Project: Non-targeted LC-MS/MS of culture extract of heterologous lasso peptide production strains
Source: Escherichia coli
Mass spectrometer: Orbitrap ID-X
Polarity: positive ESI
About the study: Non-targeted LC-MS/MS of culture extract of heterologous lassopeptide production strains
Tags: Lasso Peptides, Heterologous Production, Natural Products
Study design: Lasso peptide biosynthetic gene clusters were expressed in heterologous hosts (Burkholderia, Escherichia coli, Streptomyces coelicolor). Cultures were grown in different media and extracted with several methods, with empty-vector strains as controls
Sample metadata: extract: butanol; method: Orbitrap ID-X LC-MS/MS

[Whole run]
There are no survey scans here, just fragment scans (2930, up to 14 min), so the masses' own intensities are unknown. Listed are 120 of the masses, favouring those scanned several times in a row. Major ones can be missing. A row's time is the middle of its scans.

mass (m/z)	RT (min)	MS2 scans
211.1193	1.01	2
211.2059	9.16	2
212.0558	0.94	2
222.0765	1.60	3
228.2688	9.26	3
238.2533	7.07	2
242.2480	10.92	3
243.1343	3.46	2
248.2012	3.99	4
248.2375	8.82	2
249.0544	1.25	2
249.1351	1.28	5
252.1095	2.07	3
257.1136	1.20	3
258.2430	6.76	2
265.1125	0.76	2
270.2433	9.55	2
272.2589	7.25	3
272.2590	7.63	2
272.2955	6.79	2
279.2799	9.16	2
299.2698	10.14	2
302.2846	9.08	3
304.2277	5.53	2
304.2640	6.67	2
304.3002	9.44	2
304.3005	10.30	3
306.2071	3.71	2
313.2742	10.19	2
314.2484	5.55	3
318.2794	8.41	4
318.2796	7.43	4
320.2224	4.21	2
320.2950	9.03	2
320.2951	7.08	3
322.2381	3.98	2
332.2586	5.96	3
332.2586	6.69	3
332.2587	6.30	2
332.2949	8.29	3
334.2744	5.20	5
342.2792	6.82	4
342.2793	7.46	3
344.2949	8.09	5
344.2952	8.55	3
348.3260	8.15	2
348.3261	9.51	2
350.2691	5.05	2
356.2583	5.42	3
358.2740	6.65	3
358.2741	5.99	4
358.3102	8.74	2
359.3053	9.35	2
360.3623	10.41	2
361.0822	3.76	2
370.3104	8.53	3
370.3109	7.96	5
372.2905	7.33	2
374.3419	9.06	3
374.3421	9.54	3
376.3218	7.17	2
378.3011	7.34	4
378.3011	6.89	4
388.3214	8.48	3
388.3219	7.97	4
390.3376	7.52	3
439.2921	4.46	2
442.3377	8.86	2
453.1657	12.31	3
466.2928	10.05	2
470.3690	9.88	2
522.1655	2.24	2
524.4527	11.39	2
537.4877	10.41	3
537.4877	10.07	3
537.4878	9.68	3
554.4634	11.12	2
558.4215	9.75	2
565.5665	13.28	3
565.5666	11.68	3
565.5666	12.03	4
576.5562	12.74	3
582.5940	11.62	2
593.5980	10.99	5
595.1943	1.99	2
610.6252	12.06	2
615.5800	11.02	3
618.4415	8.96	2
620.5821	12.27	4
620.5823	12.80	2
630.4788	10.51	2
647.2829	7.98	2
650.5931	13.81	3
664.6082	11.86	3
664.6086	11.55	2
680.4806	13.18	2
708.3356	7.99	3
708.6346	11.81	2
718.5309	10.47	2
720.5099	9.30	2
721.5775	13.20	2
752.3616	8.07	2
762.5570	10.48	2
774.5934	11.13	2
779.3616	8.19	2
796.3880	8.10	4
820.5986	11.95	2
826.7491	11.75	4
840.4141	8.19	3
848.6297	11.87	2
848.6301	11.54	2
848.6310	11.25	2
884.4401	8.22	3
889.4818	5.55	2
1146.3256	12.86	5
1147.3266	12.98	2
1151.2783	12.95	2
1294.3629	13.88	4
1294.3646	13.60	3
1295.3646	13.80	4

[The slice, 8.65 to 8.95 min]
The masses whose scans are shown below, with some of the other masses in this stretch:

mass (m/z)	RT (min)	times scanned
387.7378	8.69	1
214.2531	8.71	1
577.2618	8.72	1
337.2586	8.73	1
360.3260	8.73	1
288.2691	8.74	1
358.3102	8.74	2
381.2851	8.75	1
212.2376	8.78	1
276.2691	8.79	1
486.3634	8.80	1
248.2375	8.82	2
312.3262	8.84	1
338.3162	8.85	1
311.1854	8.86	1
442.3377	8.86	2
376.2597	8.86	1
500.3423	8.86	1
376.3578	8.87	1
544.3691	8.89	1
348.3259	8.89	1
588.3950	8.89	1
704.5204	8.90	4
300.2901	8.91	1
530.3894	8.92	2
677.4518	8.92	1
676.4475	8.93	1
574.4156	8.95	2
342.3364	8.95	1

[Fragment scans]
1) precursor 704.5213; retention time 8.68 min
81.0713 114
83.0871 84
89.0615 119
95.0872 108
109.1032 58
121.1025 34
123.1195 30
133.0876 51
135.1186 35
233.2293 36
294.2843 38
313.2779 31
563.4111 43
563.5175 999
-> Likely formula C38H74NO8P ([M+H]+, ion C38H75NO8P+). Likely class: Glycerophospholipids.
Chance of each structure for C38H74NO8P [M+H]+: CCCCCCCCCCCCCCCC(=O)OCC(COP(=O)(O)OCCN)OC(=O)CCCCCCCC1CC1CCCCCC 11% | CCCCCCCCCCCCCCCC(=O)OC(COC(=O)CCCCCCCC1CC1CCCCCC)COP(=O)(O)OCCN 5% | not listed 84%

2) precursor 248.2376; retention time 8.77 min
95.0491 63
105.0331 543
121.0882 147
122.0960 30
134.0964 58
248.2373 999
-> Ion formula probably C17H30N+.

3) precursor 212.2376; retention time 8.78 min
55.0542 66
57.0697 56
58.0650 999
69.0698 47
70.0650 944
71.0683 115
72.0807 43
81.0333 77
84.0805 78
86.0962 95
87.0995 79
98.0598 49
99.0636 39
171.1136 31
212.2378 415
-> The ion is C14H30N+.
Assigned peaks: 55.0542: C4H7+ | 57.0697: C4H9+ | 58.0650: C3H8N+ | 69.0698: C5H9+ | 70.0650: C4H8N+ | 72.0807: C4H10N+ | 84.0805: C5H10N+ | 86.0962: C5H12N+ | 212.2378: C14H30N+ (precursor)

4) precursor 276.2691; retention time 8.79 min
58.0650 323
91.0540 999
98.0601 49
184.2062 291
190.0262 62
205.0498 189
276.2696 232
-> The ion is C19H34N+. Likely class: Benzene and substituted derivatives.
Assigned peaks: 58.0650: C3H8N+ | 91.0540: C7H7+ | 184.2062: C12H26N+ | 276.2696: C19H34N+ (precursor)

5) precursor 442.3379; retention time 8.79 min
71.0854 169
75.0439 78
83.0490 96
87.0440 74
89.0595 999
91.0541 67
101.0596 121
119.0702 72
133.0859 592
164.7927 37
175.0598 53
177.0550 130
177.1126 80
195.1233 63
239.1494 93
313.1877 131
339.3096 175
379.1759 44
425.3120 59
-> Likely formula C21H44O8 ([M+NH4]+, ion C21H48NO8+). Likely class: Glycerolipids.
Chance of each structure for C21H44O8 [M+NH4]+: CCCCC(CC)COCC(O)COCCOCCOCCOCCOCCO (in silico) 15% | CCCCCCCCOCC(O)COCCOCCOCCOCCOCCO (in silico) 4% | not listed 81%
Assigned peaks: 71.0854: C5H11+ | 75.0439: C3H7O2+ | 83.0490: C5H7O+ | 87.0440: C4H7O2+ | 89.0595: C4H9O2+ | 91.0541: C7H7+ | 101.0596: C5H9O2+ | 119.0702: C5H11O3+ | 133.0859: C6H13O3+ | 175.0598: C7H11O5+ | 177.1126: C8H17O4+ | 195.1233: C8H19O5+ | 239.1494: C10H23O6+

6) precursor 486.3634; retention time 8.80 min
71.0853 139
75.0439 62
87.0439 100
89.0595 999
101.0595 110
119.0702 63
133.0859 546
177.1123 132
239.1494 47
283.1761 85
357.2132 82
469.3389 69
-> Likely formula C23H48O9 ([M+NH4]+, ion C23H52NO9+). Likely class: Glycerolipids.
Chance of each structure for C23H48O9 [M+NH4]+: CCCCC(CC)COCC(O)COCCOCCOCCOCCOCCOCCO (in silico) 16% | CCCCCCCCOCC(O)COCCOCCOCCOCCOCCOCCO (in silico) 4% | not listed 80%
Assigned peaks: 71.0853: C5H11+ | 75.0439: C3H7O2+ | 87.0439: C4H7O2+ | 89.0595: C4H9O2+ | 101.0595: C5H9O2+ | 119.0702: C5H11O3+ | 133.0859: C6H13O3+ | 177.1123: C8H17O4+ | 239.1494: C10H23O6+

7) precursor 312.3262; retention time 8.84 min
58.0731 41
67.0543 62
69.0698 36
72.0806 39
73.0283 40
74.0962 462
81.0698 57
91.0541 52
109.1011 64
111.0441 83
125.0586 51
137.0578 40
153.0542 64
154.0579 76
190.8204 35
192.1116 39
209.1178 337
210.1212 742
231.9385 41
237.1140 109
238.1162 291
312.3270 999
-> Low-mass fragments fit 111.0441 C6H7O2+, 109.1011 C8H13+, 91.0541 C7H7+, 81.0698 C6H9+, 74.0962 C4H12N+, 73.0283 C3H5O2+, 72.0806 C4H10N+, 67.0543 C5H7+. No confident formula. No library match.

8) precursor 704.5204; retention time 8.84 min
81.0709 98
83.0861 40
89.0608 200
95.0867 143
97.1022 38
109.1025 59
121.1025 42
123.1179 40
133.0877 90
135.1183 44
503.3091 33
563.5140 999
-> The ion is C38H75NO8P+. Likely class: Glycerophospholipids.
Assigned peaks: 83.0861: C6H11+ | 563.5140: C33H72O4P+

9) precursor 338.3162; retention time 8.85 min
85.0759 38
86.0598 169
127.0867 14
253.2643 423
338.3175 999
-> Low-mass fragments fit 86.0598 C4H8NO+, 85.0759 C4H9N2+. Tentative formulas, best first: C20H40N3O+, score 0.17. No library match.

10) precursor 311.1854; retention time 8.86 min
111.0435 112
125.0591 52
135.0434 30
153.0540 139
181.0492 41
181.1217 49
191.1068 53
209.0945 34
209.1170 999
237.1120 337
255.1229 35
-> Likely formula C17H26O5 ([M+H]+, ion C17H27O5+).
Assigned peaks: 111.0435: C6H7O2+ | 125.0591: C7H9O2+ | 153.0540: C8H9O3+ | 181.0492: C9H9O4+ | 181.1217: C11H17O2+ | 191.1068: C12H15O2+ | 209.1170: C12H17O3+ | 237.1120: C13H17O4+

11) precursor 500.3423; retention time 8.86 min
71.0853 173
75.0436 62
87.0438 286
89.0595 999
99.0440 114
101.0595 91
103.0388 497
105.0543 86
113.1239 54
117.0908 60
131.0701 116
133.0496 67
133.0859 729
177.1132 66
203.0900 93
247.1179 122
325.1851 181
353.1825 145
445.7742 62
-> Low-mass fragments fit 133.0859 C6H13O3+, 133.0496 C5H9O4+, 131.0701 C6H11O3+, 117.0908 C6H13O2+, 105.0543 C4H9O3+, 103.0388 C4H7O3+, 101.0595 C5H9O2+, 99.0440 C5H7O2+, 89.0595 C4H9O2+, 87.0438 C4H7O2+, 75.0436 C3H7O2+, 71.0853 C5H11+. Often a marker: 133.0859 (polyethylene glycol unit), 89.0595 (polyethylene glycol unit); isomers are possible. Tentative formulas, best first: C23H50NO10+, score 0.15. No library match.

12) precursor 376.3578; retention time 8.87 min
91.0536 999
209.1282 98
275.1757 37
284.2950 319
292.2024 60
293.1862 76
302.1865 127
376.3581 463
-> The ion is C25H46NO+. Likely class: Benzene and substituted derivatives.
Chance of each structure for C25H46NO [M]+: benzyl-(2-hydroxyhexadecyl)-dimethylazanium, CCCCCCCCCCCCCCC(O)C[N+](C)(C)Cc1ccccc1 12% | C[N+](C)(CCCCCCCCCCCCCCCCO)Cc1ccccc1 (in silico) 9% | not listed 79%
Assigned peaks: 91.0536: C7H7+ | 284.2950: C18H38NO+ | 376.3581: C25H46NO+ (precursor)

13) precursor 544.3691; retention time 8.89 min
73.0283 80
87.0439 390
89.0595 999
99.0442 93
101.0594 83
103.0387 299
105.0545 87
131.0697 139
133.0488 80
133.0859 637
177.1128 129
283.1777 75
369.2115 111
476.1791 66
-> Likely formula C25H50O11 ([M+NH4]+, ion C25H54NO11+).
Assigned peaks: 73.0283: C3H5O2+ | 87.0439: C4H7O2+ | 89.0595: C4H9O2+ | 99.0442: C5H7O2+ | 101.0594: C5H9O2+ | 103.0387: C4H7O3+ | 105.0545: C4H9O3+ | 131.0697: C6H11O3+ | 133.0488: C5H9O4+ | 133.0859: C6H13O3+ | 177.1128: C8H17O4+ | 369.2115: C16H33O9+

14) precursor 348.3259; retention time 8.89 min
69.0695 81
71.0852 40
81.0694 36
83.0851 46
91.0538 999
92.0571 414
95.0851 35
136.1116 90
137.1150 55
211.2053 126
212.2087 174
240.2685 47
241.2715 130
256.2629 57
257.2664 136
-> Likely formula C23H42NO ([M]+, ion C23H42NO+).
Assigned peaks: 69.0695: C5H9+ | 71.0852: C5H11+ | 83.0851: C6H11+ | 91.0538: C7H7+ | 136.1116: C9H14N+ | 211.2053: C14H27O+ | 240.2685: C16H34N+ | 256.2629: C16H34NO+

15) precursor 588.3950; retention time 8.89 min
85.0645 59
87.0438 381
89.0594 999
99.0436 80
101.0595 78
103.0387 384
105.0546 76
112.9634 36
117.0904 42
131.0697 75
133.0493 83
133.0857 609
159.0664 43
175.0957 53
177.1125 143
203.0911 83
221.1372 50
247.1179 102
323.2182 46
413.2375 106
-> Likely formula C27H54O12 ([M+NH4]+, ion C27H58NO12+).
Chance of each structure for C27H54O12 [M+NH4]+: CC(C)OCCOCCOCCOCCOCCOCCOCCOCCOCCOCC(=O)OC(C)(C)C 18% | not listed 82%
Assigned peaks: 85.0645: C5H9O+ | 87.0438: C4H7O2+ | 89.0594: C4H9O2+ | 99.0436: C5H7O2+ | 101.0595: C5H9O2+ | 103.0387: C4H7O3+ | 105.0546: C4H9O3+ | 117.0904: C6H13O2+ | 131.0697: C6H11O3+ | 133.0493: C5H9O4+ | 133.0857: C6H13O3+ | 175.0957: C8H15O4+ | 177.1125: C8H17O4+ | 203.0911: C9H15O5+ | 221.1372: C10H21O5+ | 247.1179: C11H19O6+ | 413.2375: C18H37O10+

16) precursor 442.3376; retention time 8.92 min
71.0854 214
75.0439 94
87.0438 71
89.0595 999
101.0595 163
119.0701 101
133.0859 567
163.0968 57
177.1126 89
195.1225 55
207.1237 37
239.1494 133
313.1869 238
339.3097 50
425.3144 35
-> Likely formula C21H44O8 ([M+NH4]+, ion C21H48NO8+). Likely class: Glycerolipids.
Chance of each structure for C21H44O8 [M+NH4]+: CCCCC(CC)COCC(O)COCCOCCOCCOCCOCCO (in silico) 15% | CCCCCCCCOCC(O)COCCOCCOCCOCCOCCO (in silico) 4% | not listed 81%
Assigned peaks: 71.0854: C5H11+ | 75.0439: C3H7O2+ | 87.0438: C4H7O2+ | 89.0595: C4H9O2+ | 101.0595: C5H9O2+ | 119.0701: C5H11O3+ | 133.0859: C6H13O3+ | 163.0968: C7H15O4+ | 177.1126: C8H17O4+ | 195.1225: C8H19O5+ | 239.1494: C10H23O6+

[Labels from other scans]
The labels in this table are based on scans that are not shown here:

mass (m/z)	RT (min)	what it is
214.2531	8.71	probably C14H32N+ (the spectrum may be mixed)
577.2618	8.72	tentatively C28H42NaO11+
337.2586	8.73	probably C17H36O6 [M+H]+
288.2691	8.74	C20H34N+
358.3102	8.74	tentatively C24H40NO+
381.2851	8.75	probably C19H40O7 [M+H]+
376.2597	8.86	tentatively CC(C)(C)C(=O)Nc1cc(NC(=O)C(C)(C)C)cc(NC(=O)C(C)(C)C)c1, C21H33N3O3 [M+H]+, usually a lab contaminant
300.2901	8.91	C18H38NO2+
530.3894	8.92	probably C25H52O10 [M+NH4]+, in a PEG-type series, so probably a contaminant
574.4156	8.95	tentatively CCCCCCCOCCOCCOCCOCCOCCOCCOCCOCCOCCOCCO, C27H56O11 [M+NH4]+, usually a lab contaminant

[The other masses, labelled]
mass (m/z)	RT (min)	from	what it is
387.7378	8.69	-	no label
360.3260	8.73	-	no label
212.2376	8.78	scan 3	C14H30N+
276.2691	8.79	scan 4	C19H34N+
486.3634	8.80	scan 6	probably C23H48O9 [M+NH4]+, in a PEG-type series, so probably a contaminant
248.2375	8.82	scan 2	tentatively C17H30N+
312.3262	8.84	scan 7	no label
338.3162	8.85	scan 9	no label
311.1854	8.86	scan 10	probably C17H26O5 [M+H]+
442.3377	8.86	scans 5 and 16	probably C21H44O8 [M+NH4]+, in a PEG-type series, so probably a contaminant
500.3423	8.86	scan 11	no label
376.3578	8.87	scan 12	C25H46NO+
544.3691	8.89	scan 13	probably C25H50O11 [M+NH4]+
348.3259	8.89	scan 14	probably C23H42NO [M]+
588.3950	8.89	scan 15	probably C27H54O12 [M+NH4]+
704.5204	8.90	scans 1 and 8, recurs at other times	probably C38H74NO8P [M+H]+ (perhaps background, or a peak's tail)
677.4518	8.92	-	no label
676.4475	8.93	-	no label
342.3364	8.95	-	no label